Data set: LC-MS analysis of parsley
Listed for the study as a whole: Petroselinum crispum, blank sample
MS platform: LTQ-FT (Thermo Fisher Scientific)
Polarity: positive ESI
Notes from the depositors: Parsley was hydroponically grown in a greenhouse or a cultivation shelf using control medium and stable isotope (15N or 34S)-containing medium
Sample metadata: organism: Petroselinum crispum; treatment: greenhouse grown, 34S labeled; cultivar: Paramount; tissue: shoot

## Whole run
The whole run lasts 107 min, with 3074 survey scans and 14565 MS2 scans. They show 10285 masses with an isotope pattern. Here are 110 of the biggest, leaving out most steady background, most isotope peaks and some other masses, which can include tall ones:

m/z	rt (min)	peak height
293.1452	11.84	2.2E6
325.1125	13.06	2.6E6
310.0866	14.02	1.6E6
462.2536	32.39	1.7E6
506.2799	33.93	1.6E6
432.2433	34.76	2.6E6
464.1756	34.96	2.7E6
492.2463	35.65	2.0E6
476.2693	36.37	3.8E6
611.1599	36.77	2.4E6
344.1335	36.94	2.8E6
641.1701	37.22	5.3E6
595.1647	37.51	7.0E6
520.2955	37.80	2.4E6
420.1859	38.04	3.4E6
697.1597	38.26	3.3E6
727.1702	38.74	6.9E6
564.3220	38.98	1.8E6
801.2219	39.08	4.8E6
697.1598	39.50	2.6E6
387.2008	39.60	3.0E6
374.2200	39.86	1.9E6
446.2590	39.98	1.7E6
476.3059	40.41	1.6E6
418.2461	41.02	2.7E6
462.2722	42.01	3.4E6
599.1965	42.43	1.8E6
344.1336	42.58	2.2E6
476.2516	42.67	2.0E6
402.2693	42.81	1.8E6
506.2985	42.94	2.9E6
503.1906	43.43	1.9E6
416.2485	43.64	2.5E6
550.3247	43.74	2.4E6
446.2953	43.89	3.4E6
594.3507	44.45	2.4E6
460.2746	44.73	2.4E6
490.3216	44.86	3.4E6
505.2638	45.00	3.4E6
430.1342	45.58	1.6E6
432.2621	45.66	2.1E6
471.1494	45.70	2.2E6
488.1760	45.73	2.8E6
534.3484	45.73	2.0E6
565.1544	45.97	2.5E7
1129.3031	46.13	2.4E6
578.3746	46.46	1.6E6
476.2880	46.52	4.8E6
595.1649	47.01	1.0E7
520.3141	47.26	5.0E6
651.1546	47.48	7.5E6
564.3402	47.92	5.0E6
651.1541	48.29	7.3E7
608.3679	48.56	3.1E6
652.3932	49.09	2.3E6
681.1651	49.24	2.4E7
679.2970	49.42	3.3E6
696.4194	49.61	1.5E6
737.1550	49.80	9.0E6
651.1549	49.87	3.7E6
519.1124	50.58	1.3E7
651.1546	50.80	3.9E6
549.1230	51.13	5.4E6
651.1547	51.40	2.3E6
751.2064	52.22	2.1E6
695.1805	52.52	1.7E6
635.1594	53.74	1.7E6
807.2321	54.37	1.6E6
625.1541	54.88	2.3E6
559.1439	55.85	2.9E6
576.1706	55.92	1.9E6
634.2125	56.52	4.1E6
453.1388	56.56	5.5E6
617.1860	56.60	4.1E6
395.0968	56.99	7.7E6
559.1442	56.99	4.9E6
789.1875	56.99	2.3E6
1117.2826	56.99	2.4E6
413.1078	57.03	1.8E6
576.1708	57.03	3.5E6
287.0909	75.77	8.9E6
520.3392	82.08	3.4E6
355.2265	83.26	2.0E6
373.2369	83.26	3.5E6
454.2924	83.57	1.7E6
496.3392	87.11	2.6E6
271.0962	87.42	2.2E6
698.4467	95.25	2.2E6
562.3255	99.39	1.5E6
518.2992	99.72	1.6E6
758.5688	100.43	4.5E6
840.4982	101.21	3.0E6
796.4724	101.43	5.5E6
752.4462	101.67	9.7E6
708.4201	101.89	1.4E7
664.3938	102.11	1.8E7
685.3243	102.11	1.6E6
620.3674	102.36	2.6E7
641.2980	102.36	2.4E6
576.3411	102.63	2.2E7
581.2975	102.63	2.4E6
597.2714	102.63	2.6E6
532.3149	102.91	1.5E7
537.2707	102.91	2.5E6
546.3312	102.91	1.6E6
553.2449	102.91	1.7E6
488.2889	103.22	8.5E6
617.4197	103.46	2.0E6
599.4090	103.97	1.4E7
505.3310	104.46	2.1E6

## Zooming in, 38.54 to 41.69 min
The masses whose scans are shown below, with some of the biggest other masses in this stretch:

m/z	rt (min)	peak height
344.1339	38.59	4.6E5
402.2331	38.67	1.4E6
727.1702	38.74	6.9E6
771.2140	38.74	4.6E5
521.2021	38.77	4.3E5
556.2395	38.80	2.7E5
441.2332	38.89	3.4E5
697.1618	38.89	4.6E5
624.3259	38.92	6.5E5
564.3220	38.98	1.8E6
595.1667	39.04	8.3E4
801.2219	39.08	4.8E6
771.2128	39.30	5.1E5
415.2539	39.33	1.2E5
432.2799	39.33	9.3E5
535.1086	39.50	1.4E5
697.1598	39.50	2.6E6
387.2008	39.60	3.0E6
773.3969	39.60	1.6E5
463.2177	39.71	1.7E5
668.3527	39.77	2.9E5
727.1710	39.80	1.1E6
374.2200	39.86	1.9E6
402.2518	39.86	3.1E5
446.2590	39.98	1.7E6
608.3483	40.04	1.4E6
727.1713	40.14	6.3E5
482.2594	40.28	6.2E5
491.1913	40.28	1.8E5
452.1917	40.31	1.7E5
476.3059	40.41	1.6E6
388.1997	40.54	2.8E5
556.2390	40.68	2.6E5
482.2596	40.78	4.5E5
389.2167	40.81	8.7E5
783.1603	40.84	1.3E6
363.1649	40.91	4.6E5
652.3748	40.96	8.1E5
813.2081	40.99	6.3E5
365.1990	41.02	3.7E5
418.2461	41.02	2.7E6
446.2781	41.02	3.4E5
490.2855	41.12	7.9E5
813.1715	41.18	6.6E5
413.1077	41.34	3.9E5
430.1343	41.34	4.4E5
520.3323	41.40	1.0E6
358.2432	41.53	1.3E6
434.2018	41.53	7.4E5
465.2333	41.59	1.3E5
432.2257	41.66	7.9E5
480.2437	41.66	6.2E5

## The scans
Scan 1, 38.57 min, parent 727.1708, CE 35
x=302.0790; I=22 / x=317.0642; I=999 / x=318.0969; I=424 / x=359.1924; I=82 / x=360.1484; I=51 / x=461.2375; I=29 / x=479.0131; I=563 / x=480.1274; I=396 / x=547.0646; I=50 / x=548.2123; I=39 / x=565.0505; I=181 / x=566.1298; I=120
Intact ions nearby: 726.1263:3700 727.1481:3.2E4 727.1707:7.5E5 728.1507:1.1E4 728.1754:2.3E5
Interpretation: Candidate ion formulas, none certain: C25H36N4O19P+ 0.12. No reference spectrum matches.

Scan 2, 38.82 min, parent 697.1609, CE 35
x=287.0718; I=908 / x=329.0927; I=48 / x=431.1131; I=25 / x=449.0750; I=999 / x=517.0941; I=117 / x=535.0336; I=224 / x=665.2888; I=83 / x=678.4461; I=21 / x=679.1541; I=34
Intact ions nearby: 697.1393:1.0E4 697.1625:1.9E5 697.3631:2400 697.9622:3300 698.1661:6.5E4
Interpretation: Candidate ion formulas, none certain: C34H30N2NaO13+ 0.16. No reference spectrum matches.

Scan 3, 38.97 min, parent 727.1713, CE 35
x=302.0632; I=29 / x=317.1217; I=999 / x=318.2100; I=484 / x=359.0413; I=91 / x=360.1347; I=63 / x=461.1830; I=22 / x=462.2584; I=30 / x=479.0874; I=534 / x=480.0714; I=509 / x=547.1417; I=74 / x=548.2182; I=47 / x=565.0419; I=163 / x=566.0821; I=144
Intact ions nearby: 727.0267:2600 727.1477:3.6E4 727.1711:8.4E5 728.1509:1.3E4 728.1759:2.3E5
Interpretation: Candidate ion formulas, none certain: C23H41N2O20P2+ 0.26. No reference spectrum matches.

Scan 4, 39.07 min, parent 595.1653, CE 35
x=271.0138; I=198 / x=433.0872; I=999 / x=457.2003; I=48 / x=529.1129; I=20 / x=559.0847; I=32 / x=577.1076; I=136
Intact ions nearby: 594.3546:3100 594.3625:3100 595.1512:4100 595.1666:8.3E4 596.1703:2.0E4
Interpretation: Composition C27H31O15+; not identified further. This scan alone may not settle the call. Some main peaks are unassigned, so the spectrum may be mixed.

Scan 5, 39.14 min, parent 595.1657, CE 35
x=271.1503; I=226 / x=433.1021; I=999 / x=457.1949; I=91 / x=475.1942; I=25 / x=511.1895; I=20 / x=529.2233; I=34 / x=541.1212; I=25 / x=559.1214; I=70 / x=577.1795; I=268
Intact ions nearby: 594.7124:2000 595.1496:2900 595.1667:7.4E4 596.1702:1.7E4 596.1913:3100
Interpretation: Composition C27H31O15+; not identified further. This scan alone may not settle the call. Some main peaks are unassigned, so the spectrum may be mixed.

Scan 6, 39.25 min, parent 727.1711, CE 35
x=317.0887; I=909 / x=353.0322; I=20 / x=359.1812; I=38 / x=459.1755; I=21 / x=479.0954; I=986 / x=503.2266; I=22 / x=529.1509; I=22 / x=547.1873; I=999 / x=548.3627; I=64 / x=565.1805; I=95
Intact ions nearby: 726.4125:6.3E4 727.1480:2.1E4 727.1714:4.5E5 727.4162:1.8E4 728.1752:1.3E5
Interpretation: Candidate ion formulas, none certain: C23H41N2O20P2+ 0.16. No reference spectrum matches.

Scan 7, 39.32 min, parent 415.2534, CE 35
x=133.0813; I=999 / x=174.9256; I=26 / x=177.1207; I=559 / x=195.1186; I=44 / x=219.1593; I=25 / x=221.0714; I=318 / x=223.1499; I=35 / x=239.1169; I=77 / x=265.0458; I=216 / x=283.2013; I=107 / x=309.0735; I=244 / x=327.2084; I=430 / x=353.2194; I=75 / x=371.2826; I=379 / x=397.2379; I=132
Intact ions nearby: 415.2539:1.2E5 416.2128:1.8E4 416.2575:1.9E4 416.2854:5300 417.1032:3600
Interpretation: Tentative composition C18H39O10+. Some main peaks are unassigned, so the spectrum may be mixed.

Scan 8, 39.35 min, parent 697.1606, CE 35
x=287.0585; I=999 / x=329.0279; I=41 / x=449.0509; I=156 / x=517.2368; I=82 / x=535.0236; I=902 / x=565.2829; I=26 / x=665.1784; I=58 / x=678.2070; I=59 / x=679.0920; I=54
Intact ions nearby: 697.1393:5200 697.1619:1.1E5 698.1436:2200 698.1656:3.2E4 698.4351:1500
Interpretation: Candidate ion formulas, none certain: C22H39N2O19P2+ 0.18. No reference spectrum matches.

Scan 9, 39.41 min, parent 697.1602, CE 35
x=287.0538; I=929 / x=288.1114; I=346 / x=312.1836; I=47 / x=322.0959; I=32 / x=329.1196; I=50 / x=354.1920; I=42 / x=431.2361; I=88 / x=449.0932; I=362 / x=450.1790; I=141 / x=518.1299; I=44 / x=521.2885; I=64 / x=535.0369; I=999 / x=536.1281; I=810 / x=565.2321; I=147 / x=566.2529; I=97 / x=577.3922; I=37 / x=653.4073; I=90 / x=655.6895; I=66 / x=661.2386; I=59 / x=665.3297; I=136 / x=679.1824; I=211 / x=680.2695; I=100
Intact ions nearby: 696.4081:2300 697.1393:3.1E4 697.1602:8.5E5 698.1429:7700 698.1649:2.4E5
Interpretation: Tentative composition C30H33O19+. Confidence 0.57. Class: Flavonoids.
Peaks: 287.0538: C15H11O6+; 449.0932: C17H21O14+; 535.0369: C22H15O16+

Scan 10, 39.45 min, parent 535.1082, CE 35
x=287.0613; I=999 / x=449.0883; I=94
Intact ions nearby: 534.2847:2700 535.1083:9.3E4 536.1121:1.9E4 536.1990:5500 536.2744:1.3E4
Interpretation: Tentative composition C24H23O14+. Confidence 0.85.
Candidates, with the chance of each: O=C(O)CC(=O)OCC1OC(Oc2cc3c(O)cc(O)cc3[o+]c2-c2ccc(O)c(O)c2)C(O)C(O)C1O as [M]+ 18%; Luteolin 7-O-(6''-malonylglucoside), O=C(O)CC(=O)OCC1OC(Oc2cc(O)c3c(=O)cc(-c4ccc(O)c(O)c4)oc3c2)C(O)C(O)C1O as [M+H]+ 7%; O=C(O)CC(=O)OCC1OC(Oc2cc(O)c3c(=O)c(O)c(-c4ccc(O)cc4)oc3c2)C(O)C(O)C1O as [M+H]+ 3%; not listed 72%
Peaks: 287.0613: C8H15O11+

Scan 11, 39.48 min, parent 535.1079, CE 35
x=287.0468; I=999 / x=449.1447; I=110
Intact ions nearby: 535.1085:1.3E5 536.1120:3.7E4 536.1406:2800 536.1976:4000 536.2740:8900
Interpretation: Tentative composition C24H23O14+. This scan alone may not settle the call.

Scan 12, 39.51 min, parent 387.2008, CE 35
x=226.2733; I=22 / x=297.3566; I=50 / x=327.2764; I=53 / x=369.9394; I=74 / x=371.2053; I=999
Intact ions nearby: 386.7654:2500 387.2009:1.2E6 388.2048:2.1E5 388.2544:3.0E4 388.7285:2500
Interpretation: Candidate ion formulas, none certain: C19H31O8+ 0.28. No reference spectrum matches.

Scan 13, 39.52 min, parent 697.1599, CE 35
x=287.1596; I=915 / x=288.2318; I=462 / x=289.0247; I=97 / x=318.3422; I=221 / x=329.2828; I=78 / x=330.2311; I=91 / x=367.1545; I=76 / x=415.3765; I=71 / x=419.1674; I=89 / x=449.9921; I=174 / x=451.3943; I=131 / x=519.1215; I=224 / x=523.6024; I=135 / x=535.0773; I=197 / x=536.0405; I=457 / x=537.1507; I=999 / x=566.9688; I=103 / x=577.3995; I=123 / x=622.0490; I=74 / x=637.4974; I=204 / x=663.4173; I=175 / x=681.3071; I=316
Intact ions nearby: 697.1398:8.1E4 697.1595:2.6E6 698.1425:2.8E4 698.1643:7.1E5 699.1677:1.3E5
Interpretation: Candidate ion formulas, none certain: C24H34N4O18P+ 0.09. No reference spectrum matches.

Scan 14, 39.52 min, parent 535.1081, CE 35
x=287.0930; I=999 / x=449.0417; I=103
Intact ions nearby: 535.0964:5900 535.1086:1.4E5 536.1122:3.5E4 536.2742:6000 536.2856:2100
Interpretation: Tentative composition C24H23O14+. This scan alone may not settle the call.

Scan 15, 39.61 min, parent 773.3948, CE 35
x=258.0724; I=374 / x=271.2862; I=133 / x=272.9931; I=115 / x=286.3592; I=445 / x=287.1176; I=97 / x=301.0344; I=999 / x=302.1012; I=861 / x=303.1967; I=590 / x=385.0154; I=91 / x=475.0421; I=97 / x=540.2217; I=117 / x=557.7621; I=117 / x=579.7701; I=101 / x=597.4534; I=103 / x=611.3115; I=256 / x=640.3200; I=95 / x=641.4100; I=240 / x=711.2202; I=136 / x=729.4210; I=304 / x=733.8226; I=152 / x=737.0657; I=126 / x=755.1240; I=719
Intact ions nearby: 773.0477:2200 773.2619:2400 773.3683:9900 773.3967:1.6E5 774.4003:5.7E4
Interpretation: Tentative composition C38H61O16+.

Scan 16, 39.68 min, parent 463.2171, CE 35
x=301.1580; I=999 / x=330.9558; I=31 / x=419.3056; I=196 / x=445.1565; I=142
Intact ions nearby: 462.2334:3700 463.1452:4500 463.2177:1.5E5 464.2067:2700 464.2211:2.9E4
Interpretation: Formula: undetermined. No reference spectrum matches.

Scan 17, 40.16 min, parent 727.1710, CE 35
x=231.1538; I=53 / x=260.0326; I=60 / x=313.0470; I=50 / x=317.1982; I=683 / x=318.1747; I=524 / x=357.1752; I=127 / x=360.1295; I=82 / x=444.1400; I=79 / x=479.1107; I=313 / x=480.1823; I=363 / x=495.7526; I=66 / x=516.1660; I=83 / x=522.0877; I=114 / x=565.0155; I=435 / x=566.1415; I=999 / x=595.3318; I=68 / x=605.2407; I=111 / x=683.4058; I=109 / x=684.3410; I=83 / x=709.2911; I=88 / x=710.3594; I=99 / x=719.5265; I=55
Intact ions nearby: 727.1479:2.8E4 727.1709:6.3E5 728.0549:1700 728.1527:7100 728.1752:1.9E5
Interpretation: Formula: undetermined. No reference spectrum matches.

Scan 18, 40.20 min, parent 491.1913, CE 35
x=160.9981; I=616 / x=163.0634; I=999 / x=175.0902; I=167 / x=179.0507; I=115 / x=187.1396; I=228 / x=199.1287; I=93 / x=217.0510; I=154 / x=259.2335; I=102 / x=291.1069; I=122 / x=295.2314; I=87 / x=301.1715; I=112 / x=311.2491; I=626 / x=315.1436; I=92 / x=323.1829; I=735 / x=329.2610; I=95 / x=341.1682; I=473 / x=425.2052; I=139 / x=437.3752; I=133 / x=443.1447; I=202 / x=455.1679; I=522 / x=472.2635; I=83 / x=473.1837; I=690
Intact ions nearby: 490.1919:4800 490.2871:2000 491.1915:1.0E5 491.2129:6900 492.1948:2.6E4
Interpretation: Candidate ion formulas, none certain: C24H29F2N4O3S+ 0.27. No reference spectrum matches.

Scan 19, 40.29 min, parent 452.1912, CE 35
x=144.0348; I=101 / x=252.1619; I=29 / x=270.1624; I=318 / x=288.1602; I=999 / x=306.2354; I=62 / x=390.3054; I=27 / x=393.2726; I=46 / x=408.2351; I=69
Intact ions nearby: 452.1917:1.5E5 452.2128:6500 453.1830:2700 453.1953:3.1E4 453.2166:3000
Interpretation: Candidate ion formulas, none certain: C24H29F2KN3O+ 0.16. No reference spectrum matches.

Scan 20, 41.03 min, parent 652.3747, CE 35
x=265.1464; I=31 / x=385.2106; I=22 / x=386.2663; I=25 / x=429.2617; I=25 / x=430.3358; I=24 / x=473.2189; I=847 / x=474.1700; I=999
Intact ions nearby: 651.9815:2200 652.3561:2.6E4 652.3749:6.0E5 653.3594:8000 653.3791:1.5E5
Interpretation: Candidate ion formulas, none certain: C40H50N3O5+ 0.09. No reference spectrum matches.

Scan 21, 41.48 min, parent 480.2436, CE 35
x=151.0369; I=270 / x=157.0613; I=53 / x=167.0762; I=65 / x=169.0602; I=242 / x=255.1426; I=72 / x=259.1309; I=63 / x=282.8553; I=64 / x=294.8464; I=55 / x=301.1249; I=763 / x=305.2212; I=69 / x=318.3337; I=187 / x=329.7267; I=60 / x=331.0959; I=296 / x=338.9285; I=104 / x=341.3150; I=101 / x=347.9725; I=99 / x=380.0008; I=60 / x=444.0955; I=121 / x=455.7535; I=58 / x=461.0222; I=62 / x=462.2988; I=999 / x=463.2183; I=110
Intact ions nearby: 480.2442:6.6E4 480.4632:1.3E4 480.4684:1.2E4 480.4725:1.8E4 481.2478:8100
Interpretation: Neutral losses: NH3 to 463.2183. Formula: undetermined. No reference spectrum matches.

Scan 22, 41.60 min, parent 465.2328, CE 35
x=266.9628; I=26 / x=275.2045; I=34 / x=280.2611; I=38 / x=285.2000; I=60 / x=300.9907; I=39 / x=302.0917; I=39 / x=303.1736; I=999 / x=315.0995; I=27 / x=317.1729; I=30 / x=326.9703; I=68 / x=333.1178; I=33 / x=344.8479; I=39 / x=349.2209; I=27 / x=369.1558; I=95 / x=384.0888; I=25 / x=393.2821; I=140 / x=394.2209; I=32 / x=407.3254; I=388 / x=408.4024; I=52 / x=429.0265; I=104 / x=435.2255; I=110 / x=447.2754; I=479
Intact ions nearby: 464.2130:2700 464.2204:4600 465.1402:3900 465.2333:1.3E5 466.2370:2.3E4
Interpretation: Tentative composition C21H37O11+. Some main peaks are unassigned, so the spectrum may be mixed.

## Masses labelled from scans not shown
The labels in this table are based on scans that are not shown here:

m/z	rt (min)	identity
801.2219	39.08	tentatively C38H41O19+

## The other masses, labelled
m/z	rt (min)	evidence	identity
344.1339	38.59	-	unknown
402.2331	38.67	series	likely a PEG-type polymer or detergent, in a series with steps of C2H4O
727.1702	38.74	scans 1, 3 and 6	unknown
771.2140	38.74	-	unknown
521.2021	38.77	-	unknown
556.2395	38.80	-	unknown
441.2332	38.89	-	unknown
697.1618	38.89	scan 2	unknown
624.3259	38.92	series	likely a PEG-type polymer or detergent, in a series with steps of C2H4O
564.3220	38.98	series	likely a PEG-type polymer or detergent, in a series with steps of C2H4O
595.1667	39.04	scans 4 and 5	probably C27H31O15+ (the spectrum may be mixed)
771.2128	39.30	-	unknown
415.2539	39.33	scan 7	tentatively C18H39O10+ (the spectrum may be mixed), in a PEG-type series, so probably a contaminant
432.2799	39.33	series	likely a PEG-type polymer or detergent, in a series with steps of C2H4O
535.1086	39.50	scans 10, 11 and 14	tentatively C24H23O14+
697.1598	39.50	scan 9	tentatively C30H33O19+
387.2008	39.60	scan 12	unknown
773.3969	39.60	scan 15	tentatively C38H61O16+
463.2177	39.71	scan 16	unknown
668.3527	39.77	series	likely a PEG-type polymer or detergent, in a series with steps of C2H4O
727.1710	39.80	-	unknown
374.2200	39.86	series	likely a PEG-type polymer or detergent, in a series with steps of C2H4O
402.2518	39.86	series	likely a PEG-type polymer or detergent, in a series with steps of C2H4O
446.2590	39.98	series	likely a PEG-type polymer or detergent, in a series with steps of C2H4O
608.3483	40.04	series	likely a PEG-type polymer or detergent, in a series with steps of C2H4O
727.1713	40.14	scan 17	unknown
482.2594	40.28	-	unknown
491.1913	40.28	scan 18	unknown
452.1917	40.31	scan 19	unknown
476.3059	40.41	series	likely a PEG-type polymer or detergent, in a series with steps of C2H4O
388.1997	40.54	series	likely a PEG-type polymer or detergent, in a series with steps of C2H4O
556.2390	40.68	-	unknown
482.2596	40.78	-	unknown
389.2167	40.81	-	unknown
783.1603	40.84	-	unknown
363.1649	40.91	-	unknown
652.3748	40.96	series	likely a PEG-type polymer or detergent, in a series with steps of C2H4O
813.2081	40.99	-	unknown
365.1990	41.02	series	likely a PEG-type polymer or detergent, in a series with steps of C2H4O
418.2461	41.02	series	likely a PEG-type polymer or detergent, in a series with steps of C2H4O
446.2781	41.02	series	likely a PEG-type polymer or detergent, in a series with steps of C2H4O
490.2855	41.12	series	likely a PEG-type polymer or detergent, in a series with steps of C2H4O
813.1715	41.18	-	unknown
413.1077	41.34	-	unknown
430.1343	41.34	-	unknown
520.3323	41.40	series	likely a PEG-type polymer or detergent, in a series with steps of C2H4O
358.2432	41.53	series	likely a PEG-type polymer or detergent, in a series with steps of C2H4O
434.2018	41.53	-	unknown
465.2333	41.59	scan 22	tentatively C21H37O11+ (the spectrum may be mixed)
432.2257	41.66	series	likely a PEG-type polymer or detergent, in a series with steps of C2H4O
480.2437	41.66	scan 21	unknown